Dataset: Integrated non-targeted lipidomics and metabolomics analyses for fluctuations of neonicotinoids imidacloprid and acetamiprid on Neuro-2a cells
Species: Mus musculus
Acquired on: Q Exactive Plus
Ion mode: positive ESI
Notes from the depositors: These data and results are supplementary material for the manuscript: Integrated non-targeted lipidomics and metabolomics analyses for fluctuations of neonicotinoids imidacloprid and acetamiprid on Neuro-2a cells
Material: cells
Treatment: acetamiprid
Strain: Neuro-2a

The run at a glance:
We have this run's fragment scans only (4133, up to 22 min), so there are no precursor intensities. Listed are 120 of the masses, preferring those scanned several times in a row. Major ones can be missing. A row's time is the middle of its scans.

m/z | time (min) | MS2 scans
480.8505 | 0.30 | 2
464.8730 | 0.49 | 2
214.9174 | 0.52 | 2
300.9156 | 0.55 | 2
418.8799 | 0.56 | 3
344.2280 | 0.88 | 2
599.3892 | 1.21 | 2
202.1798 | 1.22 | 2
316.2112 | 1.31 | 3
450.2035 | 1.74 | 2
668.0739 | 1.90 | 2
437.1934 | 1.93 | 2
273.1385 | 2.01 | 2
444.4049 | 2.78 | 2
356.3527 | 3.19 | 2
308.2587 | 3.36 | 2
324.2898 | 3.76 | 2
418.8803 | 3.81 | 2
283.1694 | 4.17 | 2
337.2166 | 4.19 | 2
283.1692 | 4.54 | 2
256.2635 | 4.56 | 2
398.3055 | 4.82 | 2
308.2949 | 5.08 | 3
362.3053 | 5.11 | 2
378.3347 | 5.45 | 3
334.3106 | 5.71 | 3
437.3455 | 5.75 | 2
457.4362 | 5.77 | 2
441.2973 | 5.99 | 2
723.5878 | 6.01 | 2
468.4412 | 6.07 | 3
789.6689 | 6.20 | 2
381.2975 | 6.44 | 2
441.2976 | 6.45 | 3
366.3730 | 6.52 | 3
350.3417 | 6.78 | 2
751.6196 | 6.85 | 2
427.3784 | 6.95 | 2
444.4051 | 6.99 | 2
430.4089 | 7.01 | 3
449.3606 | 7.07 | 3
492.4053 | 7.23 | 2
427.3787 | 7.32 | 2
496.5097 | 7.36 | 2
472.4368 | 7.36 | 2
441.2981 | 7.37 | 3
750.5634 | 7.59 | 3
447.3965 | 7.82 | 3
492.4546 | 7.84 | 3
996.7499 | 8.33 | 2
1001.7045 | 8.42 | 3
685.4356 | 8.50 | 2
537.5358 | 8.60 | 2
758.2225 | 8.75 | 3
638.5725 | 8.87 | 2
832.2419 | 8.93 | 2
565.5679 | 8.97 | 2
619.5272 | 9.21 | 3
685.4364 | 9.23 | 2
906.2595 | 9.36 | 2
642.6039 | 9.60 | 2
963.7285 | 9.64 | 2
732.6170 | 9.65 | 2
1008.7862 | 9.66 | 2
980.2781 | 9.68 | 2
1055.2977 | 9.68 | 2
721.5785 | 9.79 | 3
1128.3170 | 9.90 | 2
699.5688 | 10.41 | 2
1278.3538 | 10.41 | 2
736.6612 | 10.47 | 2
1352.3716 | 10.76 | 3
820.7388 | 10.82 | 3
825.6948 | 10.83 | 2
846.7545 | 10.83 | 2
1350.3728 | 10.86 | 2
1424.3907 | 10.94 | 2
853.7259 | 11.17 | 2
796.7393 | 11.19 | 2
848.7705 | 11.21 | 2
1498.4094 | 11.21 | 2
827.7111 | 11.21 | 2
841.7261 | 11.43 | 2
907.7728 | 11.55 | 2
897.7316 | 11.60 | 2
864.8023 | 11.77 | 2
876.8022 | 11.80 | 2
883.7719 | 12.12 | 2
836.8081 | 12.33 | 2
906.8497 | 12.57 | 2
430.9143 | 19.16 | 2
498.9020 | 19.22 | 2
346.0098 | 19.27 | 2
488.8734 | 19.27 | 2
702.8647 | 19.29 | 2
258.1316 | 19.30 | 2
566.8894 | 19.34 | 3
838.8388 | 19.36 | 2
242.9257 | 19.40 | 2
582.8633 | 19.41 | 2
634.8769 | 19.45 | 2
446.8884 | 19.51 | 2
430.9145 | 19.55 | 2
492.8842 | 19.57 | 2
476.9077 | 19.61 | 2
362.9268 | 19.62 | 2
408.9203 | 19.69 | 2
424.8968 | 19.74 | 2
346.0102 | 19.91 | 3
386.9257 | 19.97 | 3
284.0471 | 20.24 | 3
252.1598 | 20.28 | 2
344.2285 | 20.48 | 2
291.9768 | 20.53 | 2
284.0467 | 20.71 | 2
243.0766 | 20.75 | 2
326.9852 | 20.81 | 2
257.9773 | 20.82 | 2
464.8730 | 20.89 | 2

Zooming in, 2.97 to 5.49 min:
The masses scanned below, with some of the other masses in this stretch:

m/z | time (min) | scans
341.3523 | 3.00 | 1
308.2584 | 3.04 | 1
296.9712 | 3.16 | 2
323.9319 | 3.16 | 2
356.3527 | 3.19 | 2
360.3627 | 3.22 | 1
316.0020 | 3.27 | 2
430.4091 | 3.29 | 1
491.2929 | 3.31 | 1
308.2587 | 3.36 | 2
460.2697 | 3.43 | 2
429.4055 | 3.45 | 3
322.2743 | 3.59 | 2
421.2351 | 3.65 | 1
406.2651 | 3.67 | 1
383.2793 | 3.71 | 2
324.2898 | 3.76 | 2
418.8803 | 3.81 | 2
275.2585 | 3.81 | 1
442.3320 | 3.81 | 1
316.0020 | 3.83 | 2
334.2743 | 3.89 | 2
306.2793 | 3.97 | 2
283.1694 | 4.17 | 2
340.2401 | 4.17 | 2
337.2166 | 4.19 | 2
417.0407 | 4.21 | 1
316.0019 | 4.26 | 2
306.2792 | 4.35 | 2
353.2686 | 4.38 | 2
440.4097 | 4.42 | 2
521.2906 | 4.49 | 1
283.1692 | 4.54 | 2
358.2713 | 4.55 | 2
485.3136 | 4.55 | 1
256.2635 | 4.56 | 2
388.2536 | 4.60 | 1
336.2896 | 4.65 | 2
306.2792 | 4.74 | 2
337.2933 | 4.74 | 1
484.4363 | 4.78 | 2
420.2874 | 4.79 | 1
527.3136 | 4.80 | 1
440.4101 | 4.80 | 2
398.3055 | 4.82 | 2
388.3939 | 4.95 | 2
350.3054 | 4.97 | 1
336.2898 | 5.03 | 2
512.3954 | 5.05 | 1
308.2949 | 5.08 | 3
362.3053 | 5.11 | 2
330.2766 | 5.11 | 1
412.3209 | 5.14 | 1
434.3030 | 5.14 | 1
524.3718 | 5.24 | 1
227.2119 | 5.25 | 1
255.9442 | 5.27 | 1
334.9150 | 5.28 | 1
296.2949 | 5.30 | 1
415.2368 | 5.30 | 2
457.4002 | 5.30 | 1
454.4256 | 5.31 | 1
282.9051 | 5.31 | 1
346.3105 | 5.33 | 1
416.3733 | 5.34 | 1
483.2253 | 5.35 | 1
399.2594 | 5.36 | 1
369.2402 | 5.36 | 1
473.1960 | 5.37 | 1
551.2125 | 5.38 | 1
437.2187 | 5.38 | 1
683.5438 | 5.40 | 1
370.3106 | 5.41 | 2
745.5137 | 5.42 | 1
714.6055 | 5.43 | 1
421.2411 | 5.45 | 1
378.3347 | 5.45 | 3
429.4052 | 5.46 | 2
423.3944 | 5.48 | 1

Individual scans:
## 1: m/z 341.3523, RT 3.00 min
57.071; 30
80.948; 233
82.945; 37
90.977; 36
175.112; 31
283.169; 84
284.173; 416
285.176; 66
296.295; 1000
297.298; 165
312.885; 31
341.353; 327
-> Tentatively N-[3-(dimethylamino)propyl]hexadecanamide, CCCCCCCCCCCCCCCC(=O)NCCCN(C)C or a related isomer (C21H44N2O, [M+H]+).
Peak formulas, by exact mass:
- 341.353 = precursor
- 296.295 = C19H38NO+

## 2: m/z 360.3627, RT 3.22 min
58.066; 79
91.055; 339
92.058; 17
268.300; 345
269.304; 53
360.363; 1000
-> Ion formula C25H46N+; adduct and structure open.
Peak formulas, by exact mass:
- 360.363 = precursor
- 268.300 = C18H38N+
- 91.055 = C7H7+
- 58.066 = C3H8N+

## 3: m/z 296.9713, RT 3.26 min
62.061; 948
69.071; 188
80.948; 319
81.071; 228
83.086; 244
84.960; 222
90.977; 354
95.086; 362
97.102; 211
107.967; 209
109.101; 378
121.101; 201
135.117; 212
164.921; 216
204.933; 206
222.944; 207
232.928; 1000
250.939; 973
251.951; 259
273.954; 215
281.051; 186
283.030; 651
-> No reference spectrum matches. Formula: undetermined. Precursor loses CH3NO to 251.951. Small ions: 95.086 C7H11+, 83.086 C6H11+, 81.071 C6H9+, 69.071 C5H9+, 62.061 C2H8NO+.

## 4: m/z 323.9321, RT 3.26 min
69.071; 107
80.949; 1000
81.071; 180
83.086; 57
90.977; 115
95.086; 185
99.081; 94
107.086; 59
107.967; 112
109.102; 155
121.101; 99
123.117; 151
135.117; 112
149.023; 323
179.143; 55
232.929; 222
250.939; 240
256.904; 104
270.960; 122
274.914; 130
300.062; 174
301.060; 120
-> Reads as inorganic or metal-containing ion. This scan alone may not settle the call.

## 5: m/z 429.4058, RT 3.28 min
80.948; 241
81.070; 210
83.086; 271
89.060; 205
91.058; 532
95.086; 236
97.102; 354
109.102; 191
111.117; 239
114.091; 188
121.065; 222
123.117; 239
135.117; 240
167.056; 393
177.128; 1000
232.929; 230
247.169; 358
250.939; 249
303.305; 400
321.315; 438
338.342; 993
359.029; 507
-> Ion formula probably C25H53N2O3+. This scan alone may not settle the call.
Peak formulas, by exact mass:
- 338.342 = C22H44NO+
- 321.315 = C22H41O+
- 303.305 = C22H39+
- 177.128 = C12H17O+
- 135.117 = C10H15+
- 121.065 = C8H9O+
- 114.091 = C6H12NO+
- 111.117 = C8H15+
- 109.102 = C8H13+
- 97.102 = C7H13+
- 95.086 = C7H11+
- 83.086 = C6H11+
- 81.070 = C6H9+

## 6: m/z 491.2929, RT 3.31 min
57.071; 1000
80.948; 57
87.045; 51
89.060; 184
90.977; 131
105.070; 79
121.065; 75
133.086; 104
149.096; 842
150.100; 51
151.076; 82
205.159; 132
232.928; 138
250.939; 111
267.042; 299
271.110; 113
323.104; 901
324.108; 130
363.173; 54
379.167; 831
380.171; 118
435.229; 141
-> C28H44O5P+; most likely C28H43O5P as [M+H]+. No structure assigned.
Peak formulas, by exact mass:
- 435.229 = C24H36O5P+
- 379.167 = C20H28O5P+
- 363.173 = C20H28O4P+
- 323.104 = C16H20O5P+
- 271.110 = C13H20O4P+
- 267.042 = C12H12O5P+
- 205.159 = C14H21O+
- 151.076 = C9H11O2+
- 149.096 = C10H13O+
- 121.065 = C8H9O+
- 105.070 = C8H9+
- 87.045 = C4H7O2+
- 57.071 = C4H9+

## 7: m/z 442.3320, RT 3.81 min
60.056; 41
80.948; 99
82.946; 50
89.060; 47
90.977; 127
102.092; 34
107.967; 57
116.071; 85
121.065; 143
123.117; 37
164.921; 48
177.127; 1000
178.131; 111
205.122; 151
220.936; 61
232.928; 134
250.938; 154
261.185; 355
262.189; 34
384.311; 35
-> C28H44NO3+; most likely C28H40O3 as [M+NH4]+. No structure assigned.
Peak formulas, by exact mass:
- 261.185 = C17H25O2+
- 205.122 = C13H17O2+
- 177.127 = C12H17O+
- 121.065 = C8H9O+

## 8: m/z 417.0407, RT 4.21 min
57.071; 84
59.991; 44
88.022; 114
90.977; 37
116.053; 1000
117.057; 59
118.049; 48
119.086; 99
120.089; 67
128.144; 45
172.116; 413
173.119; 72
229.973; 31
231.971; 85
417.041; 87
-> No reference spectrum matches. Formula: undetermined. Small ions: 119.086 C9H11+, 57.071 C4H9+.

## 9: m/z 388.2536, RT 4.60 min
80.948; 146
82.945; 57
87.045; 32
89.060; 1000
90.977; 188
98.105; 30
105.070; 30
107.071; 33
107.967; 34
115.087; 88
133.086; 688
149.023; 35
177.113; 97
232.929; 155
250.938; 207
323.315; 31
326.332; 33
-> Likely Octaethylene glycol, OCCOCCOCCOCCOCCOCCOCCOCCO (C16H34O9, [M+NH4]+).
Structure candidates for C16H34O9 [M+NH4]+, most likely first:
- Octaethylene glycol, OCCOCCOCCOCCOCCOCCOCCOCCO (0.70)
- none of these (0.30)
Peak formulas, by exact mass:
- 177.113 = C8H17O4+
- 133.086 = C6H13O3+
- 89.060 = C4H9O2+

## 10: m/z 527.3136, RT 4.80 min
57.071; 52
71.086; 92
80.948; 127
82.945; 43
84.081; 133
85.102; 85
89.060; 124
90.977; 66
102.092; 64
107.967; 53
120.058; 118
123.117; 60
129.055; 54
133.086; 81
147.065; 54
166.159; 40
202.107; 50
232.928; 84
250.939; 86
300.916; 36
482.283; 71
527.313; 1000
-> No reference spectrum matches. Formula: undetermined. Small ions: 166.159 C11H20N+, 129.055 C6H9O3+, 102.092 C5H12NO+, 89.060 C4H9O2+, 85.102 C6H13+, 84.081 C5H10N+, 71.086 C5H11+, 57.071 C4H9+.

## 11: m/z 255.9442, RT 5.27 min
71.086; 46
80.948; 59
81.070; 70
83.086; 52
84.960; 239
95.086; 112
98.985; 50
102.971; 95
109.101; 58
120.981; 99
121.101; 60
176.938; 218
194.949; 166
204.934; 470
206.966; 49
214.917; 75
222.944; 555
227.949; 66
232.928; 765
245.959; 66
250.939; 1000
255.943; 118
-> Reads as inorganic or metal-containing ion.

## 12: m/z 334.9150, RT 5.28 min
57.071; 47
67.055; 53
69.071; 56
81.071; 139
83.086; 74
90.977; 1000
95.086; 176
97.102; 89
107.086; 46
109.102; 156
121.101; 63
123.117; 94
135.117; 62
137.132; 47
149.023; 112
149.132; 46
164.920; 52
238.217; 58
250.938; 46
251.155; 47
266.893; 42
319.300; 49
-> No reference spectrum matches. Formula: undetermined. Small ions: 121.101 C9H13+, 109.102 C8H13+, 97.102 C7H13+, 95.086 C7H11+, 83.086 C6H11+, 81.071 C6H9+, 69.071 C5H9+, 67.055 C5H7+.

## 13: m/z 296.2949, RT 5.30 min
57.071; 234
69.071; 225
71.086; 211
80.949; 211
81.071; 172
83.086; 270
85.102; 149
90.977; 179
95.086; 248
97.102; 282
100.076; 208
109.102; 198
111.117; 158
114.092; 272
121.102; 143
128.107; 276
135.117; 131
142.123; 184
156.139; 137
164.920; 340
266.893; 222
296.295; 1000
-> Ion formula C19H38NO+; adduct and structure open.
Peak formulas, by exact mass:
- 296.295 = precursor
- 156.139 = C9H18NO+
- 142.123 = C8H16NO+
- 135.117 = C10H15+
- 128.107 = C7H14NO+
- 121.102 = C9H13+
- 114.092 = C6H12NO+
- 111.117 = C8H15+
- 109.102 = C8H13+
- 100.076 = C5H10NO+
- 97.102 = C7H13+
- 95.086 = C7H11+
- 85.102 = C6H13+
- 83.086 = C6H11+
- 81.071 = C6H9+
- 71.086 = C5H11+
- 69.071 = C5H9+
- 57.071 = C4H9+

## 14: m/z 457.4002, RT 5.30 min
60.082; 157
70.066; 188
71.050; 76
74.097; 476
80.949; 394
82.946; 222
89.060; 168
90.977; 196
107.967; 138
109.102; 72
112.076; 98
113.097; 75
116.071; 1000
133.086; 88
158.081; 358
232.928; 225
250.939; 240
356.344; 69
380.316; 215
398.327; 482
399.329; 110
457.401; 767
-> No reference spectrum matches. Tentative formulas, best first: C26H53N2O4+ 0.30. Small ions: 116.071 C5H10NO2+, 113.097 C7H13O+, 112.076 C6H10NO+, 109.102 C8H13+, 89.060 C4H9O2+, 74.097 C4H12N+, 71.050 C4H7O+, 70.066 C4H8N+, 60.082 C3H10N+.

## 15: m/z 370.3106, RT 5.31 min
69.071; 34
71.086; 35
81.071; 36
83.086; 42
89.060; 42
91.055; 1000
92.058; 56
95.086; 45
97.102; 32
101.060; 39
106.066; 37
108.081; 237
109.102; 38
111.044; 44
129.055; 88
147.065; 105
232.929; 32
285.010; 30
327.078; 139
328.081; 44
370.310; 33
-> Probably FA 18:2 amide of benzylamine, C25H39NO, as [M+H]+.
Peak formulas, by exact mass:
- 370.310 = precursor
- 108.081 = C7H10N+
- 95.086 = C7H11+
- 91.055 = C7H7+
- 83.086 = C6H11+

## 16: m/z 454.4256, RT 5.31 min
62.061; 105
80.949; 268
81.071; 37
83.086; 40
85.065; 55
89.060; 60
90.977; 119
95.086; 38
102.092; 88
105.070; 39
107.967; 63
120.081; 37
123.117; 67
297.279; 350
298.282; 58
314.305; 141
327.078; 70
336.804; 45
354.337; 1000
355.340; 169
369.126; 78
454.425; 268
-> C28H56NO3+; most likely C28H55NO3 as [M+H]+. No structure assigned.
Structure candidates for C28H55NO3 [M+H]+, most likely first:
- CCCCCCCCCCCCCCCCC(=O)OCCN1C(C)(C)CC(O)CC1(C)C (in silico) (0.12)
- none of these (0.88)
Peak formulas, by exact mass:
- 454.425 = precursor
- 354.337 = C22H44NO2+
- 314.305 = C19H40NO2+
- 297.279 = C19H37O2+
- 102.092 = C5H12NO+
- 85.065 = C5H9O+
- 83.086 = C6H11+
- 62.061 = C2H8NO+

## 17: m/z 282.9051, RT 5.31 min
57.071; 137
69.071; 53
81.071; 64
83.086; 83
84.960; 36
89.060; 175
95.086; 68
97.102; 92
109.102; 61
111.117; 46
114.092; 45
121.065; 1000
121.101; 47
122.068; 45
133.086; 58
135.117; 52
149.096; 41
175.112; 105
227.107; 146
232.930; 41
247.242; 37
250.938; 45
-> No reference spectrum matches. Formula: undetermined. Small ions: 81.071 C6H9+, 69.071 C5H9+, 57.071 C4H9+.

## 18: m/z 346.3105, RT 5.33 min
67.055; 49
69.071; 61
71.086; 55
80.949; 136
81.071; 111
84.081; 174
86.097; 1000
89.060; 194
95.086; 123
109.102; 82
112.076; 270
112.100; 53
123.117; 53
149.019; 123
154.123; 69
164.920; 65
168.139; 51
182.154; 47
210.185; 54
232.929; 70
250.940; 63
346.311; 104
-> Tentatively the lipid FA 18:3 amide of piperidine (C23H39NO, [M+H]+).
Peak formulas, by exact mass:
- 346.311 = precursor
- 210.185 = C13H24NO+
- 182.154 = C11H20NO+
- 168.139 = C10H18NO+
- 154.123 = C9H16NO+
- 112.076 = C6H10NO+
- 109.102 = C8H13+
- 95.086 = C7H11+
- 86.097 = C5H12N+
- 84.081 = C5H10N+
- 81.071 = C6H9+
- 71.086 = C5H11+
- 69.071 = C5H9+
- 67.055 = C5H7+

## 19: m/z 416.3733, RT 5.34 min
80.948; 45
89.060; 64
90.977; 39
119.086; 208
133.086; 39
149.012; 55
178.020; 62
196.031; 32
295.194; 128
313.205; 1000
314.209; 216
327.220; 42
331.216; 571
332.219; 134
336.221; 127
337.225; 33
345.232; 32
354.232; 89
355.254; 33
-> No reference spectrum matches. Formula: undetermined. Small ions: 119.086 C9H11+, 89.060 C4H9O2+.

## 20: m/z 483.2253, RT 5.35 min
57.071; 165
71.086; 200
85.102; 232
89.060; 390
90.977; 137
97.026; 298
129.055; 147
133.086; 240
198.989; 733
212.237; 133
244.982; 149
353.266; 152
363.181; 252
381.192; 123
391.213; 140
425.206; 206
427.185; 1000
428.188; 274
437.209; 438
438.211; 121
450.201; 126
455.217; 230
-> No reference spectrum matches. Formula: undetermined. Small ions: 129.055 C6H9O3+, 89.060 C4H9O2+, 85.102 C6H13+, 71.086 C5H11+, 57.071 C4H9+.

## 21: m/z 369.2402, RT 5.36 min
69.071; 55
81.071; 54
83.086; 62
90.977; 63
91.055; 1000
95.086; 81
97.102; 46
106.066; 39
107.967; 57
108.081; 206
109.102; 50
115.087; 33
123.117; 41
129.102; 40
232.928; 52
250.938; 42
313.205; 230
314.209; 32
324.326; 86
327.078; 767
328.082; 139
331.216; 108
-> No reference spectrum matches. Formula: undetermined. Small ions: 109.102 C8H13+, 108.081 C7H10N+, 95.086 C7H11+, 91.055 C7H7+, 83.086 C6H11+, 81.071 C6H9+, 69.071 C5H9+.

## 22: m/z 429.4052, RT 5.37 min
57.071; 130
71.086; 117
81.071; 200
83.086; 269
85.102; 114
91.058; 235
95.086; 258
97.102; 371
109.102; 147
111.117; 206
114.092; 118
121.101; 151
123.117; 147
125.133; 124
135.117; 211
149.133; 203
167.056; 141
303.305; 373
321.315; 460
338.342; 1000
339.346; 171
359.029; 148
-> Ion formula probably C25H53N2O3+. This scan alone may not settle the call.
Peak formulas, by exact mass:
- 338.342 = C22H44NO+
- 321.315 = C22H41O+
- 303.305 = C22H39+
- 149.133 = C11H17+
- 135.117 = C10H15+
- 125.133 = C9H17+
- 121.101 = C9H13+
- 114.092 = C6H12NO+
- 111.117 = C8H15+
- 109.102 = C8H13+
- 97.102 = C7H13+
- 95.086 = C7H11+
- 85.102 = C6H13+
- 83.086 = C6H11+
- 81.071 = C6H9+
- 71.086 = C5H11+
- 57.071 = C4H9+

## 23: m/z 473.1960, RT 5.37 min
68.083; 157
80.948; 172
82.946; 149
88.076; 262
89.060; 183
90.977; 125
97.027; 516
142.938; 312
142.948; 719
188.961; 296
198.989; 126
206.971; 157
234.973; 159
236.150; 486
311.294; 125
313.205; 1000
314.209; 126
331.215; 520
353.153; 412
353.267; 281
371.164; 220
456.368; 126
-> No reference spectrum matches. Formula: undetermined. Small ions: 89.060 C4H9O2+, 88.076 C4H10NO+.

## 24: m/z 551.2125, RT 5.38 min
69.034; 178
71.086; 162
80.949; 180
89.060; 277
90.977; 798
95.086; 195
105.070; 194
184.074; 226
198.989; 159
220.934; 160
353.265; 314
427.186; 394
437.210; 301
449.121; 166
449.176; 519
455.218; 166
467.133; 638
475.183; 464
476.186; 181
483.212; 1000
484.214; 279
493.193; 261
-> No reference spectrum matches. Formula: undetermined. Small ions: 105.070 C8H9+, 95.086 C7H11+, 89.060 C4H9O2+, 71.086 C5H11+, 69.034 C4H5O+.

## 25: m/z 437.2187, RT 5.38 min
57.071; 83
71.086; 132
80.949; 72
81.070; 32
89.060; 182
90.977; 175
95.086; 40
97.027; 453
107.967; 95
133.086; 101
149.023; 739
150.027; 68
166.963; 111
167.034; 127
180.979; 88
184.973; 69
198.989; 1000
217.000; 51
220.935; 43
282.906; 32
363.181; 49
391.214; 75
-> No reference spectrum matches. Formula: undetermined. Small ions: 133.086 C6H13O3+, 89.060 C4H9O2+, 71.086 C5H11+, 57.071 C4H9+.

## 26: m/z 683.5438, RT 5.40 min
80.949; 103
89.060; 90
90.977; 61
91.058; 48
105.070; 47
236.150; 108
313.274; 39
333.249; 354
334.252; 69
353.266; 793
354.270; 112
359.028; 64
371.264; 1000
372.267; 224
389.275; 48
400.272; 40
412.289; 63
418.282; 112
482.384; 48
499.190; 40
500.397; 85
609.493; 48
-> Ion formula C38H76NaO8+; adduct and structure open. Much of the strong signal is not assigned to this ion.

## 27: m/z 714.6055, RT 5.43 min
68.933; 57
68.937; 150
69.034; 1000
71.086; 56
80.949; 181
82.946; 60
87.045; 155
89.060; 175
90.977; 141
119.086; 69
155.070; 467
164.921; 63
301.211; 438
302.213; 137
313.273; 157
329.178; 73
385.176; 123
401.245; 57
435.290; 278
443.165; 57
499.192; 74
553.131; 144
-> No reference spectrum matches. Formula: undetermined. Small ions: 119.086 C9H11+, 89.060 C4H9O2+, 87.045 C4H7O2+, 71.086 C5H11+, 69.034 C4H5O+.

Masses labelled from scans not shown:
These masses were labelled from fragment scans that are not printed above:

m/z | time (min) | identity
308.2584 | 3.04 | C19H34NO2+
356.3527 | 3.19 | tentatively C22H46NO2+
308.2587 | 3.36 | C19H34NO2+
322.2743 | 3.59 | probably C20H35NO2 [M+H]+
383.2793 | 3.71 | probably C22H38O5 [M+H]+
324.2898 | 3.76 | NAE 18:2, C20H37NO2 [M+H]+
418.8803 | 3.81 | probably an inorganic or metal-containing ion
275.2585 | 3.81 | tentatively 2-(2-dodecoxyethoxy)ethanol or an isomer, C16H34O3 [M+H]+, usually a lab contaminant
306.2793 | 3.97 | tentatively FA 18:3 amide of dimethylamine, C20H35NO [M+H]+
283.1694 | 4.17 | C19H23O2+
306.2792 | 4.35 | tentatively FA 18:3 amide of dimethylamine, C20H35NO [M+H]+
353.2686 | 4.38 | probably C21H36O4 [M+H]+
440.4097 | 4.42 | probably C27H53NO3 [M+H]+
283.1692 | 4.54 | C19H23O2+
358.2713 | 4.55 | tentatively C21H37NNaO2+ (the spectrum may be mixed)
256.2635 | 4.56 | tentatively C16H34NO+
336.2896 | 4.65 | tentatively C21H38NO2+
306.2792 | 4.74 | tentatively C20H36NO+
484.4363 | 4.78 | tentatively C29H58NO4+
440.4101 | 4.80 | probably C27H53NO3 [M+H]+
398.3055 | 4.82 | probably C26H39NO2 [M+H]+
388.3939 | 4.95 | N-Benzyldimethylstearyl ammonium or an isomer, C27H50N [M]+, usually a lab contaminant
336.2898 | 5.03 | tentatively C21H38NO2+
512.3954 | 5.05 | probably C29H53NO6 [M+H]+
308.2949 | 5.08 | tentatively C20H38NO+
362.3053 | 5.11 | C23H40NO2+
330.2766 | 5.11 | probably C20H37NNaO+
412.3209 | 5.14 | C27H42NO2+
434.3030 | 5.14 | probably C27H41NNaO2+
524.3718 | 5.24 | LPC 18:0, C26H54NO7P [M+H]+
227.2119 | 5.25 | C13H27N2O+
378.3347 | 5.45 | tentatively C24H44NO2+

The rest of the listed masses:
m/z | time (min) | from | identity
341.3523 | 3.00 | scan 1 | tentatively N-[3-(dimethylamino)propyl]hexadecanamide or an isomer, C21H44N2O [M+H]+, usually a lab contaminant
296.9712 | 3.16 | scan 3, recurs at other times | not assigned (perhaps background, or a peak's tail)
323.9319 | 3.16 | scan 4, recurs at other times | probably an inorganic or metal-containing ion (perhaps background, or a peak's tail)
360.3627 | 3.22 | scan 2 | C25H46N+
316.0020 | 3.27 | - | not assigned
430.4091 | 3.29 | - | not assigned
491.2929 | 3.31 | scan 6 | probably C28H43O5P [M+H]+
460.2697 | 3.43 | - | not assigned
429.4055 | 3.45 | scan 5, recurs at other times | tentatively C25H53N2O3+ (perhaps background, or a peak's tail)
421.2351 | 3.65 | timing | probably [M+K]+ of the molecule that gives 383.2793 (C22H38O5)
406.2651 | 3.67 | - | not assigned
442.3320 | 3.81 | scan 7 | probably C28H40O3 [M+NH4]+
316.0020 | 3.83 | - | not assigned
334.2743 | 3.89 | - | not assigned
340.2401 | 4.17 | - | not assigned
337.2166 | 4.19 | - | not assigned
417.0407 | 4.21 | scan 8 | not assigned
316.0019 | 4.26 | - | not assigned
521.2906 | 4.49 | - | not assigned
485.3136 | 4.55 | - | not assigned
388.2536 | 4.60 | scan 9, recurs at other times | likely Octaethylene glycol, C16H34O9 [M+NH4]+, usually a lab contaminant (perhaps background, or a peak's tail)
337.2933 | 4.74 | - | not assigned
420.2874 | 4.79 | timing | probably [M+Na]+ of the molecule that gives 398.3055 (C26H39NO2)
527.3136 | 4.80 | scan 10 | not assigned
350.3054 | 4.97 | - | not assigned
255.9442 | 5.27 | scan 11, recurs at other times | probably an inorganic or metal-containing ion (perhaps background, or a peak's tail)
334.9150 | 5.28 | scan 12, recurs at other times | not assigned (perhaps background, or a peak's tail)
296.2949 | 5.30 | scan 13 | C19H38NO+
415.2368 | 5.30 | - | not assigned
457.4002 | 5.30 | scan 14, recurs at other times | not assigned (perhaps background, or a peak's tail)
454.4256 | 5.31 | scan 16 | probably C28H55NO3 [M+H]+
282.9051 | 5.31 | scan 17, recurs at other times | not assigned (perhaps background, or a peak's tail)
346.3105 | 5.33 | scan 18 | tentatively FA 18:3 amide of piperidine, C23H39NO [M+H]+
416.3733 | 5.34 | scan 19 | not assigned
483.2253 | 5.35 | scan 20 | not assigned
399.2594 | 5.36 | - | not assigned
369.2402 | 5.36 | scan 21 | not assigned
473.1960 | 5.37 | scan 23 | not assigned
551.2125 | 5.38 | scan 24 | not assigned
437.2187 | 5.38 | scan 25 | not assigned
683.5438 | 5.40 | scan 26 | probably C38H76NaO8+ (the spectrum may be mixed)
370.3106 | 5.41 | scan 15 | likely FA 18:2 amide of benzylamine, C25H39NO [M+H]+
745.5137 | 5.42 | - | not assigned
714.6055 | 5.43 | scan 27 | not assigned
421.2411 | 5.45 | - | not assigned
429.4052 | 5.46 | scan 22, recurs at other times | tentatively C25H53N2O3+ (perhaps background, or a peak's tail)
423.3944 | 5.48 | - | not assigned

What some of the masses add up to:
- At 3.71 min, 2 masses probably come from one molecule, C22H38O5: 383.2793 [M+H]+ and 421.2351 [M+K]+.
- At 4.82 min, 2 masses probably come from one molecule, C26H39NO2: 398.3055 [M+H]+ and 420.2874 [M+Na]+.